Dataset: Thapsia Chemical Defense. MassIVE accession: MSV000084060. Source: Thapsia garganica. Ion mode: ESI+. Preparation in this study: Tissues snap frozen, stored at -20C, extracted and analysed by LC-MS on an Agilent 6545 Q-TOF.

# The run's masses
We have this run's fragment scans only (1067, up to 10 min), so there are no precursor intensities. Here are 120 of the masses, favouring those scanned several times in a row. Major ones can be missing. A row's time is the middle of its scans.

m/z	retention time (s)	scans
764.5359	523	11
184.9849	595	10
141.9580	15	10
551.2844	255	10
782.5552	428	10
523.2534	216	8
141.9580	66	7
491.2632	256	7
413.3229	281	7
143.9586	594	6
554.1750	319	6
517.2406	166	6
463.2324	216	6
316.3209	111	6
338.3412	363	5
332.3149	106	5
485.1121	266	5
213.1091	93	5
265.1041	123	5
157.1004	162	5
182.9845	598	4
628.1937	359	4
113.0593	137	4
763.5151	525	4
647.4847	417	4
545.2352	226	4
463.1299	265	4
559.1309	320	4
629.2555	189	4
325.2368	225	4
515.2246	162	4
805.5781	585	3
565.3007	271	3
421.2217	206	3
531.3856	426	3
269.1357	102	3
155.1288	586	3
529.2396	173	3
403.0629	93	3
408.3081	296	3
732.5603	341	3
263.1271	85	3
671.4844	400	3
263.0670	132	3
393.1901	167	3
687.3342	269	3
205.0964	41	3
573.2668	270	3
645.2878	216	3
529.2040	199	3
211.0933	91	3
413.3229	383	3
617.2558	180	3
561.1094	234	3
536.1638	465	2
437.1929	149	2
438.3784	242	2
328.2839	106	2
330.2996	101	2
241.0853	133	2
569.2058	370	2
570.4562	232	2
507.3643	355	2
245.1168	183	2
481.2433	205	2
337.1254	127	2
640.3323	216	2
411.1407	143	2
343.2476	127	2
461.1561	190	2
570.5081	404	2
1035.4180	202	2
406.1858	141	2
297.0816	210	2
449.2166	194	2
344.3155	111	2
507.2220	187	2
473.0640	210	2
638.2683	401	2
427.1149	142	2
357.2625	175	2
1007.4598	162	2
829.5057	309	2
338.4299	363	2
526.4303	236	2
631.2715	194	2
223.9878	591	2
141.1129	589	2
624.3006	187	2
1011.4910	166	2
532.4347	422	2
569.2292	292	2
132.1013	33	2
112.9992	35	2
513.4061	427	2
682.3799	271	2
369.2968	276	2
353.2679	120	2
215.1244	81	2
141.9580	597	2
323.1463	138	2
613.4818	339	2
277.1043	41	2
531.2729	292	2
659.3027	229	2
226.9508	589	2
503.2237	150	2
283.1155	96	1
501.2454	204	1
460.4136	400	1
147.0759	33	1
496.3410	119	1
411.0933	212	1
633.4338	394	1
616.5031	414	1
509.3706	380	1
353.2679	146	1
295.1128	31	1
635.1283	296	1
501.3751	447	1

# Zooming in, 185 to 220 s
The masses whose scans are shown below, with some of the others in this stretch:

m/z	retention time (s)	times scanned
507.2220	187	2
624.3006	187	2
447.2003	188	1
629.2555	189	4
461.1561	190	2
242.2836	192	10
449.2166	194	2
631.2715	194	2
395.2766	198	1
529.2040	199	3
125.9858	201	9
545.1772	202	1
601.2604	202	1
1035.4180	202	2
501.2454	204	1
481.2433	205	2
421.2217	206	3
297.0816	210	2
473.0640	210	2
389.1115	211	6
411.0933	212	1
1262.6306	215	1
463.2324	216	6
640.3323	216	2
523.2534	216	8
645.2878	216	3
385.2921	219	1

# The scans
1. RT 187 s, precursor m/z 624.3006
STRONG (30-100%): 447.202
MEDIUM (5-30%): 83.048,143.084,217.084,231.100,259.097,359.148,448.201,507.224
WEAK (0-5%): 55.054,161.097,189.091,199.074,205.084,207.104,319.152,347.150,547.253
Likely formula C31H42O12 ([M+NH4]+, ion C31H46NO12+). Confidence 0.97. Likely class: Carboxylic acids and derivatives.
Possible structures for C31H42O12 [M+NH4]+ (probability):
0.19 CC=C(C)C(=O)OC1C(C)=C2C(C1OC(=O)C(C)=CC)C(C)(OC(C)=O)CC(OC(=O)CCC)C1(O)C2OC(=O)C1(C)O
0.06 CC=C(C)C(=O)OC1C(C)=C2C(C1OC(=O)C=C(C)C)C(C)(OC(C)=O)CC(OC(=O)CCC)C1(O)C2OC(=O)C1(C)O (in silico)
0.75 not listed
Fragment ions:
447.202 C24H31O8+
359.148 C20H23O6+
347.150 C19H23O6+
259.097 C15H15O4+
231.100 C14H15O3+
217.084 C13H13O3+
199.074 C13H11O2+
143.084 C11H11+
83.048 C5H7O+

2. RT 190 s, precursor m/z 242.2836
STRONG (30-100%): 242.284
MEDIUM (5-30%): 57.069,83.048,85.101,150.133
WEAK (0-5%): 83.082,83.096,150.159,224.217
Ion formula C16H36N+; adduct and structure open. Confidence 1.00.
Fragment ions:
242.284 precursor
85.101 C6H13+
57.069 C4H9+

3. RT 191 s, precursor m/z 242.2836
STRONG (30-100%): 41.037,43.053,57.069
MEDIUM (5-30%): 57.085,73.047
Ion formula C16H36N+; adduct and structure open. Confidence 1.00. Likely class: Organonitrogen compounds.
Fragment ions:
57.069 C4H9+
43.053 C3H7+
41.037 C3H5+

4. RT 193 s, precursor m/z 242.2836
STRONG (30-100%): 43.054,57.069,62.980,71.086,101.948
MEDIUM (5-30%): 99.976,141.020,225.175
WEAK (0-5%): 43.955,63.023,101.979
Ion formula C16H36N+; adduct and structure open. Confidence 1.00. Likely class: Organonitrogen compounds.
Fragment ions:
71.086 C5H11+
57.069 C4H9+
43.054 C3H7+

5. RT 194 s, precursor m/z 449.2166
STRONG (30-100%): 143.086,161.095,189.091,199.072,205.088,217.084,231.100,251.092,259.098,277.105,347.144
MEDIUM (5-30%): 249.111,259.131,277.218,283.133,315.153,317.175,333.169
Ion formula C24H33O8+; adduct and structure open. Confidence 0.90.
Fragment ions:
333.169 C19H25O5+
317.175 C19H25O4+
283.133 C18H19O3+
277.105 C15H17O5+
259.131 C16H19O3+
251.092 C13H15O5+
249.111 C14H17O4+
231.100 C14H15O3+
217.084 C13H13O3+
189.091 C12H13O2+
161.095 C11H13O+

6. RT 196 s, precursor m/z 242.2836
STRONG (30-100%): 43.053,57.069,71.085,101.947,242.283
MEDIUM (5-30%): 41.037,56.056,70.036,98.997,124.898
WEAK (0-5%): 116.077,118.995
Ion formula C16H36N+; adduct and structure open. Confidence 1.00. Likely class: Organonitrogen compounds.
Fragment ions:
242.283 precursor
71.085 C5H11+
57.069 C4H9+
43.053 C3H7+

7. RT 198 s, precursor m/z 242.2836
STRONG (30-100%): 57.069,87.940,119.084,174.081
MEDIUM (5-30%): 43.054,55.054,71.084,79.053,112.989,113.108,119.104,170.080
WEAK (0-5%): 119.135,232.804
Ion formula C16H36N+; adduct and structure open. Confidence 1.00. Likely class: Organonitrogen compounds.
Fragment ions:
71.084 C5H11+
57.069 C4H9+
55.054 C4H7+
43.054 C3H7+

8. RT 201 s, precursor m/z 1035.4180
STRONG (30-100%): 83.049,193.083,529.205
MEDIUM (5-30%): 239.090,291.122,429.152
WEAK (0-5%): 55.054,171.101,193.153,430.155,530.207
Ion formula C52H68NaO20+; adduct and structure open. Confidence 0.93. Likely class: Benzodioxoles.
Fragment ions:
291.122 C16H19O5+
193.083 C9H14NaO3+
83.049 C5H7O+

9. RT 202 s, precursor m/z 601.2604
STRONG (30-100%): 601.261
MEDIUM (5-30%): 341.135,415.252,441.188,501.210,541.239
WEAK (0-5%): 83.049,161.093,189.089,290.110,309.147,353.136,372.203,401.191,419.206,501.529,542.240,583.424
Likely formula C30H42O11 ([M+Na]+, ion C30H42NaO11+). Confidence 0.93.
Fragment ions:
601.261 precursor
541.239 C28H38NaO9+
401.191 C21H30NaO6+
372.203 C24H29NaO2+•
189.089 C10H14NaO2+
161.093 C9H14NaO+
83.049 C5H7O+

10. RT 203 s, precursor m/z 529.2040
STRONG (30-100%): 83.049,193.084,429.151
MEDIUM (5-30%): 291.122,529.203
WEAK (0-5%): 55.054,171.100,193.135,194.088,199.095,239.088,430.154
[M+Na]+ of C26H34O10, probably Neohelmanthicin A, CC=C(C)C(=O)OC(c1cc(OC)c2c(c1)OCO2)C(C)OC(=O)C(C)(O)C(C)OC(=O)C(C)=CC. Confidence 0.73. Likely class: Benzodioxoles.
Possible structures for C26H34O10 [M+Na]+ (probability):
0.73 Neohelmanthicin A, CC=C(C)C(=O)OC(c1cc(OC)c2c(c1)OCO2)C(C)OC(=O)C(C)(O)C(C)OC(=O)C(C)=CC
0.03 CC=C(C)C(=O)OC(c1cc(OC)c2c(c1)OCO2)C(C)OC(=O)C(C)(OC(=O)C(C)=CC)C(C)O
0.24 not listed
Fragment ions:
529.203 precursor
291.122 C16H19O5+ from *C(C)C(OC(=O)C(C)=CC)c1cc(OC)c2c(c1)OCO2
239.088 C10H16NaO5+
193.084 C9H14NaO3+
83.049 C5H7O+ from *C(=O)C(C)=CC
55.054 C4H7+ from *C(C)=CC

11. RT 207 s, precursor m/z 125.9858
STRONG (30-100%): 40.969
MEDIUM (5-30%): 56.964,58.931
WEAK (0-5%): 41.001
Reads as inorganic or metal-containing ion. A better scan would help confirm this. Confidence 0.77.

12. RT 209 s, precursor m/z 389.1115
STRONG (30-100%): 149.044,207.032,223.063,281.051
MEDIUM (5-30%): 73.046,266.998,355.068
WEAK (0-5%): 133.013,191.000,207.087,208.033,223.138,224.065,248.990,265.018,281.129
Reads as siloxane background ion. Confidence 0.95.

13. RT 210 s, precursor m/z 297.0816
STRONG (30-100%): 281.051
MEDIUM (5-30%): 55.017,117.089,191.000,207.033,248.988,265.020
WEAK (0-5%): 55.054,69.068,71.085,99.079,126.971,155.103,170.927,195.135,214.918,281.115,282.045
Reads as siloxane background ion. Confidence 0.95.

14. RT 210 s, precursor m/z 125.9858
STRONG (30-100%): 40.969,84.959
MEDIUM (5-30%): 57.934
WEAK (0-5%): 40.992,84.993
Reads as inorganic or metal-containing ion. A better scan would help confirm this. Confidence 0.71.

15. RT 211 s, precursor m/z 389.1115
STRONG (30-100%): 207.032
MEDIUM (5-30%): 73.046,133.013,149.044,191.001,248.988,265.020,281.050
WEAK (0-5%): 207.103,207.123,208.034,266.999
Reads as siloxane background ion. Confidence 0.95.

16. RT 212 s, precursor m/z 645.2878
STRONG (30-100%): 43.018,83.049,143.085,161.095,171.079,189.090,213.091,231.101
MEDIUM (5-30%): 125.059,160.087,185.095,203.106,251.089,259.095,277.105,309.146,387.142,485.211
Likely formula C32H46O12 ([M+Na]+, ion C32H46NaO12+). Another ion of the same compound would help confirm this. Confidence 0.87.
Fragment ions:
485.211 C25H34NaO8+
259.095 C15H15O4+
231.101 C14H15O3+
213.091 C14H13O2+
203.106 C13H15O2+
189.090 C12H13O2+
185.095 C13H13O+
171.079 C12H11O+
161.095 C11H13O+
160.087 C11H12O+•
143.085 C11H11+
125.059 C7H9O2+
83.049 C5H7O+
43.018 C2H3O+

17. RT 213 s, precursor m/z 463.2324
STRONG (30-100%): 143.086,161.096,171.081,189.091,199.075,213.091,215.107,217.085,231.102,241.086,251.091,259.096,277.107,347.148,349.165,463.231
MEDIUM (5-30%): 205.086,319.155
Tentative composition C25H35O8+. A better scan would help confirm this. Confidence 0.79.
Fragment ions:
463.231 precursor
349.165 C19H25O6+
347.148 C19H23O6+
319.155 C18H23O5+
277.107 C15H17O5+
259.096 C15H15O4+
251.091 C13H15O5+
241.086 C15H13O3+
231.102 C14H15O3+
217.085 C13H13O3+
215.107 C14H15O2+
213.091 C14H13O2+
205.086 C12H13O3+
199.075 C13H11O2+
189.091 C12H13O2+
171.081 C12H11O+
161.096 C11H13O+
143.086 C11H11+

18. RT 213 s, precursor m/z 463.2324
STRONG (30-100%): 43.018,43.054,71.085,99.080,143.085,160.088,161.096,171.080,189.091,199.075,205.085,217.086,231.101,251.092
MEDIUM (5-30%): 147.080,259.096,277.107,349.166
Tentative composition C25H35O8+. A better scan would help confirm this. Confidence 0.78.
Fragment ions:
349.166 C19H25O6+
277.107 C15H17O5+
259.096 C15H15O4+
251.092 C13H15O5+
231.101 C14H15O3+
217.086 C13H13O3+
205.085 C12H13O3+
199.075 C13H11O2+
189.091 C12H13O2+
171.080 C12H11O+
161.096 C11H13O+
160.088 C11H12O+•
147.080 C10H11O+
143.085 C11H11+
99.080 C6H11O+
71.085 C5H11+
43.054 C3H7+
43.018 C2H3O+

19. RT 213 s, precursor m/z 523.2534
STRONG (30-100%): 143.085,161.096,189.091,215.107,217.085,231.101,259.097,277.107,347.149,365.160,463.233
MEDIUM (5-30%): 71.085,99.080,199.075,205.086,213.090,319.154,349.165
Likely formula C27H38O10 ([M+H]+, ion C27H39O10+). Confidence 0.72.
Fragment ions:
463.233 C25H35O8+
365.160 C19H25O7+
349.165 C19H25O6+
347.149 C19H23O6+
319.154 C18H23O5+
277.107 C15H17O5+
259.097 C15H15O4+
231.101 C14H15O3+
217.085 C13H13O3+
215.107 C14H15O2+
213.090 C14H13O2+
205.086 C12H13O3+
199.075 C13H11O2+
189.091 C12H13O2+
161.096 C11H13O+
143.085 C11H11+
99.080 C6H11O+
71.085 C5H11+

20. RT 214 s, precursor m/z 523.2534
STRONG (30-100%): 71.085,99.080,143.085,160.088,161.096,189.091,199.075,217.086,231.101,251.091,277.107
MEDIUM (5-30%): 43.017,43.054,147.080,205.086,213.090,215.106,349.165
Likely formula C27H38O10 ([M+H]+, ion C27H39O10+). Confidence 0.70.
Fragment ions:
349.165 C19H25O6+
277.107 C15H17O5+
251.091 C13H15O5+
231.101 C14H15O3+
217.086 C13H13O3+
215.106 C14H15O2+
213.090 C14H13O2+
205.086 C12H13O3+
199.075 C13H11O2+
189.091 C12H13O2+
161.096 C11H13O+
160.088 C11H12O+•
147.080 C10H11O+
143.085 C11H11+
99.080 C6H11O+
71.085 C5H11+
43.054 C3H7+
43.017 C2H3O+

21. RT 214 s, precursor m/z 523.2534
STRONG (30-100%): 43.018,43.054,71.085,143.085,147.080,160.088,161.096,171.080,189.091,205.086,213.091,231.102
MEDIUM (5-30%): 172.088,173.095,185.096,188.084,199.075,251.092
Tentative composition C27H39O10+. Confidence 0.80.
Fragment ions:
251.092 C13H15O5+
231.102 C14H15O3+
213.091 C14H13O2+
205.086 C12H13O3+
199.075 C13H11O2+
189.091 C12H13O2+
188.084 C12H12O2+•
185.096 C13H13O+
173.095 C12H13O+
172.088 C12H12O+•
171.080 C12H11O+
161.096 C11H13O+
160.088 C11H12O+•
147.080 C10H11O+
143.085 C11H11+
71.085 C5H11+
43.054 C3H7+
43.018 C2H3O+

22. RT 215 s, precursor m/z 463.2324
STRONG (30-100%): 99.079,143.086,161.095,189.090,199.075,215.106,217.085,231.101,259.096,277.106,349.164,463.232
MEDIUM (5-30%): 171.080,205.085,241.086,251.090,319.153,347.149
Tentative composition C25H35O8+. A better scan would help confirm this. Confidence 0.79.
Fragment ions:
463.232 precursor
349.164 C19H25O6+
347.149 C19H23O6+
319.153 C18H23O5+
277.106 C15H17O5+
259.096 C15H15O4+
251.090 C13H15O5+
241.086 C15H13O3+
231.101 C14H15O3+
217.085 C13H13O3+
215.106 C14H15O2+
205.085 C12H13O3+
199.075 C13H11O2+
189.090 C12H13O2+
171.080 C12H11O+
161.095 C11H13O+
143.086 C11H11+
99.079 C6H11O+

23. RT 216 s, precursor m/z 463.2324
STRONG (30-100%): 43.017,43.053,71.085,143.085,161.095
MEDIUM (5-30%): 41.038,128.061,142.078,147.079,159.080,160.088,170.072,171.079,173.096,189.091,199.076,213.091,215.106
Tentative composition C25H35O8+. A better scan would help confirm this. Confidence 0.80.
Fragment ions:
215.106 C14H15O2+
213.091 C14H13O2+
199.076 C13H11O2+
189.091 C12H13O2+
173.096 C12H13O+
171.079 C12H11O+
170.072 C12H10O+•
161.095 C11H13O+
160.088 C11H12O+•
159.080 C11H11O+
147.079 C10H11O+
143.085 C11H11+
142.078 C11H10+•
128.061 C10H8+•
71.085 C5H11+
43.053 C3H7+
43.017 C2H3O+
41.038 C3H5+

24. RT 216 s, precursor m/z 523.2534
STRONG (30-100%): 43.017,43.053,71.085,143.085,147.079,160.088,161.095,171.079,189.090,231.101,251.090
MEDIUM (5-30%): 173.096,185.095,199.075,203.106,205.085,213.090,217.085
Tentative composition C27H39O10+. Confidence 0.80.
Fragment ions:
251.090 C13H15O5+
231.101 C14H15O3+
217.085 C13H13O3+
213.090 C14H13O2+
205.085 C12H13O3+
203.106 C13H15O2+
199.075 C13H11O2+
189.090 C12H13O2+
185.095 C13H13O+
173.096 C12H13O+
171.079 C12H11O+
161.095 C11H13O+
160.088 C11H12O+•
147.079 C10H11O+
143.085 C11H11+
71.085 C5H11+
43.053 C3H7+
43.017 C2H3O+

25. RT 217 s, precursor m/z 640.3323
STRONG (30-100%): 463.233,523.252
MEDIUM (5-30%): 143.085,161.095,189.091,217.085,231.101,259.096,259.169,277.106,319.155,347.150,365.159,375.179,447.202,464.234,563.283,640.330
Comes out with scan 16, and the two masses fit one molecule, C32H46O12, as [M+Na]+ there and [M+NH4]+ here. So this ion is probably C32H50NO12+.
Possible structures for C32H46O12 [M+NH4]+ (probability):
0.49 thapsigargicin, CC=C(C)C(=O)OC1C(C)=C2C(C1OC(=O)CCCCC)C(C)(OC(C)=O)CC(OC(=O)CCC)C1(O)C2OC(=O)C1(C)O
0.51 not listed
Fragment ions:
640.330 precursor
563.283 C30H43O10+
523.252 C27H39O10+
463.233 C25H35O8+
447.202 C24H31O8+
375.179 C21H27O6+
365.159 C19H25O7+
319.155 C18H23O5+
277.106 C15H17O5+
259.169 C17H23O2+
259.096 C15H15O4+
231.101 C14H15O3+
217.085 C13H13O3+
189.091 C12H13O2+
161.095 C11H13O+
143.085 C11H11+

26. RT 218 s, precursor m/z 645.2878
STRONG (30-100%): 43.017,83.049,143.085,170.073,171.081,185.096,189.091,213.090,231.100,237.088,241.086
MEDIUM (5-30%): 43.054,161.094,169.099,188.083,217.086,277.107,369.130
Tentatively thapsigargicin, CC=C(C)C(=O)OC1C(C)=C2C(C1OC(=O)CCCCC)C(C)(OC(C)=O)CC(OC(=O)CCC)C1(O)C2OC(=O)C1(C)O or a related isomer (C32H46O12, [M+Na]+). Confidence 0.50. Likely class: Carboxylic acids and derivatives. Another ion of the same compound would help confirm this.
Fragment ions:
277.107 C15H17O5+
241.086 C15H13O3+
237.088 C14H14NaO2+
231.100 C14H15O3+
217.086 C13H13O3+
213.090 C14H13O2+
189.091 C12H13O2+
188.083 C12H12O2+•
185.096 C13H13O+
171.081 C12H11O+
170.073 C12H10O+•
161.094 C9H14NaO+
143.085 C11H11+
83.049 C5H7O+
43.054 C3H7+
43.017 C2H3O+

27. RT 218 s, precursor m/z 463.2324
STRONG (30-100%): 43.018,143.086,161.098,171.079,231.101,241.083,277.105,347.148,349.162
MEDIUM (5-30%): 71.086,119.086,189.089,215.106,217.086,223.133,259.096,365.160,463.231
Tentative composition C25H35O8+. A better scan would help confirm this. Confidence 0.78.
Fragment ions:
463.231 precursor
365.160 C19H25O7+
349.162 C19H25O6+
347.148 C19H23O6+
277.105 C15H17O5+
259.096 C15H15O4+
241.083 C15H13O3+
231.101 C14H15O3+
223.133 C13H19O3+
217.086 C13H13O3+
215.106 C14H15O2+
189.089 C12H13O2+
171.079 C12H11O+
143.086 C11H11+
119.086 C9H11+
71.086 C5H11+
43.018 C2H3O+

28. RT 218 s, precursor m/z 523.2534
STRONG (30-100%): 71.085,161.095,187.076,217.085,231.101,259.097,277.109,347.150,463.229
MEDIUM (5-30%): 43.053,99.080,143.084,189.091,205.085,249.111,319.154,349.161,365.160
Likely formula C27H38O10 ([M+H]+, ion C27H39O10+). Confidence 0.70.
Fragment ions:
463.229 C25H35O8+
365.160 C19H25O7+
347.150 C19H23O6+
319.154 C18H23O5+
259.097 C15H15O4+
249.111 C14H17O4+
231.101 C14H15O3+
217.085 C13H13O3+
205.085 C12H13O3+
189.091 C12H13O2+
187.076 C12H11O2+
161.095 C11H13O+
143.084 C11H11+
99.080 C6H11O+
71.085 C5H11+
43.053 C3H7+

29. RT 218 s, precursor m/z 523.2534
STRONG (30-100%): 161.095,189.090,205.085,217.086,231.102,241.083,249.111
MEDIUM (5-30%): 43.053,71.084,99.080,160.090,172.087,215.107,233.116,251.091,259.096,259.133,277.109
Likely formula C27H38O10 ([M+H]+, ion C27H39O10+). A better scan would help confirm this. Confidence 0.74.
Fragment ions:
259.133 C16H19O3+
259.096 C15H15O4+
251.091 C13H15O5+
249.111 C14H17O4+
233.116 C14H17O3+
231.102 C14H15O3+
217.086 C13H13O3+
215.107 C14H15O2+
205.085 C12H13O3+
189.090 C12H13O2+
172.087 C12H12O+•
161.095 C11H13O+
99.080 C6H11O+
71.084 C5H11+
43.053 C3H7+

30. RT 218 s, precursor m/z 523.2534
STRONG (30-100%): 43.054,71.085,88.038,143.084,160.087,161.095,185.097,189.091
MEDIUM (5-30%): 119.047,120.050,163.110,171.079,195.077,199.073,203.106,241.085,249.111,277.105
Tentative composition C27H39O10+. Confidence 0.55.
Fragment ions:
277.105 C15H17O5+
249.111 C14H17O4+
241.085 C15H13O3+
203.106 C13H15O2+
189.091 C12H13O2+
171.079 C12H11O+
163.110 C11H15O+
161.095 C11H13O+
160.087 C11H12O+•
71.085 C5H11+
43.054 C3H7+

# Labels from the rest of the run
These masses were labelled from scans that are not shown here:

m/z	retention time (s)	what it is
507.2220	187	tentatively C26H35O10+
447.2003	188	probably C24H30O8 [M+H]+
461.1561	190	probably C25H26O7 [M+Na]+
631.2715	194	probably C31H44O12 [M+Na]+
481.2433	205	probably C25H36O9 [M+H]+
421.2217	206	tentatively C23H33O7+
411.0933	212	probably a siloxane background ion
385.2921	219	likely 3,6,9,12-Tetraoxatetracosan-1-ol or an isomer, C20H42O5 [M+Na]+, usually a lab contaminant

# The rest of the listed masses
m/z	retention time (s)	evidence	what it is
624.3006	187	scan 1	probably C31H42O12 [M+NH4]+
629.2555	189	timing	probably [M+Na]+ of the molecule that gives 624.3006 (C31H42O12)
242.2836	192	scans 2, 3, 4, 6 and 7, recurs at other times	C16H36N+ (perhaps background, or a peak's tail)
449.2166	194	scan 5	C24H33O8+
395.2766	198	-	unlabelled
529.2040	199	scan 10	likely Neohelmanthicin A, C26H34O10 [M+Na]+
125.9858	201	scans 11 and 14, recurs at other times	probably an inorganic or metal-containing ion (perhaps background, or a peak's tail)
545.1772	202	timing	probably [M+K]+ of the molecule that gives 529.2040 (likely Neohelmanthicin A)
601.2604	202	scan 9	probably C30H42O11 [M+Na]+
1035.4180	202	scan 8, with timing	probably [2M+Na]+ of the molecule that gives 529.2040 (likely Neohelmanthicin A)
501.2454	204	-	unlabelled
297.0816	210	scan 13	probably a siloxane background ion
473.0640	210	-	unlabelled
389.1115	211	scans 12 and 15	probably a siloxane background ion
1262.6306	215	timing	probably [2M+NH4]+ of the molecule that gives 645.2878 (tentatively thapsigargicin or an isomer)
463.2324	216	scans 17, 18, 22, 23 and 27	tentatively C25H35O8+
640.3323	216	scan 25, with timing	probably [M+NH4]+ of the molecule that gives 645.2878 (tentatively thapsigargicin or an isomer)
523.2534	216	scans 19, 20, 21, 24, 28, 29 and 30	probably C27H38O10 [M+H]+
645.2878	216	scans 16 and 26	tentatively thapsigargicin or an isomer, C32H46O12 [M+Na]+

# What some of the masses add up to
- At 187 s, 2 masses probably come from one molecule, C31H42O12: 624.3006 [M+NH4]+ and 629.2555 [M+Na]+.
- At 199 s, 3 masses probably come from one molecule, likely Neohelmanthicin A (C26H34O10): 529.2040 [M+Na]+, 545.1772 [M+K]+ and 1035.4180 [2M+Na]+.
- At 216 s, 3 masses probably come from one molecule, tentatively thapsigargicin or an isomer (C32H46O12): 645.2878 [M+Na]+, 640.3323 [M+NH4]+ and 1262.6306 [2M+NH4]+.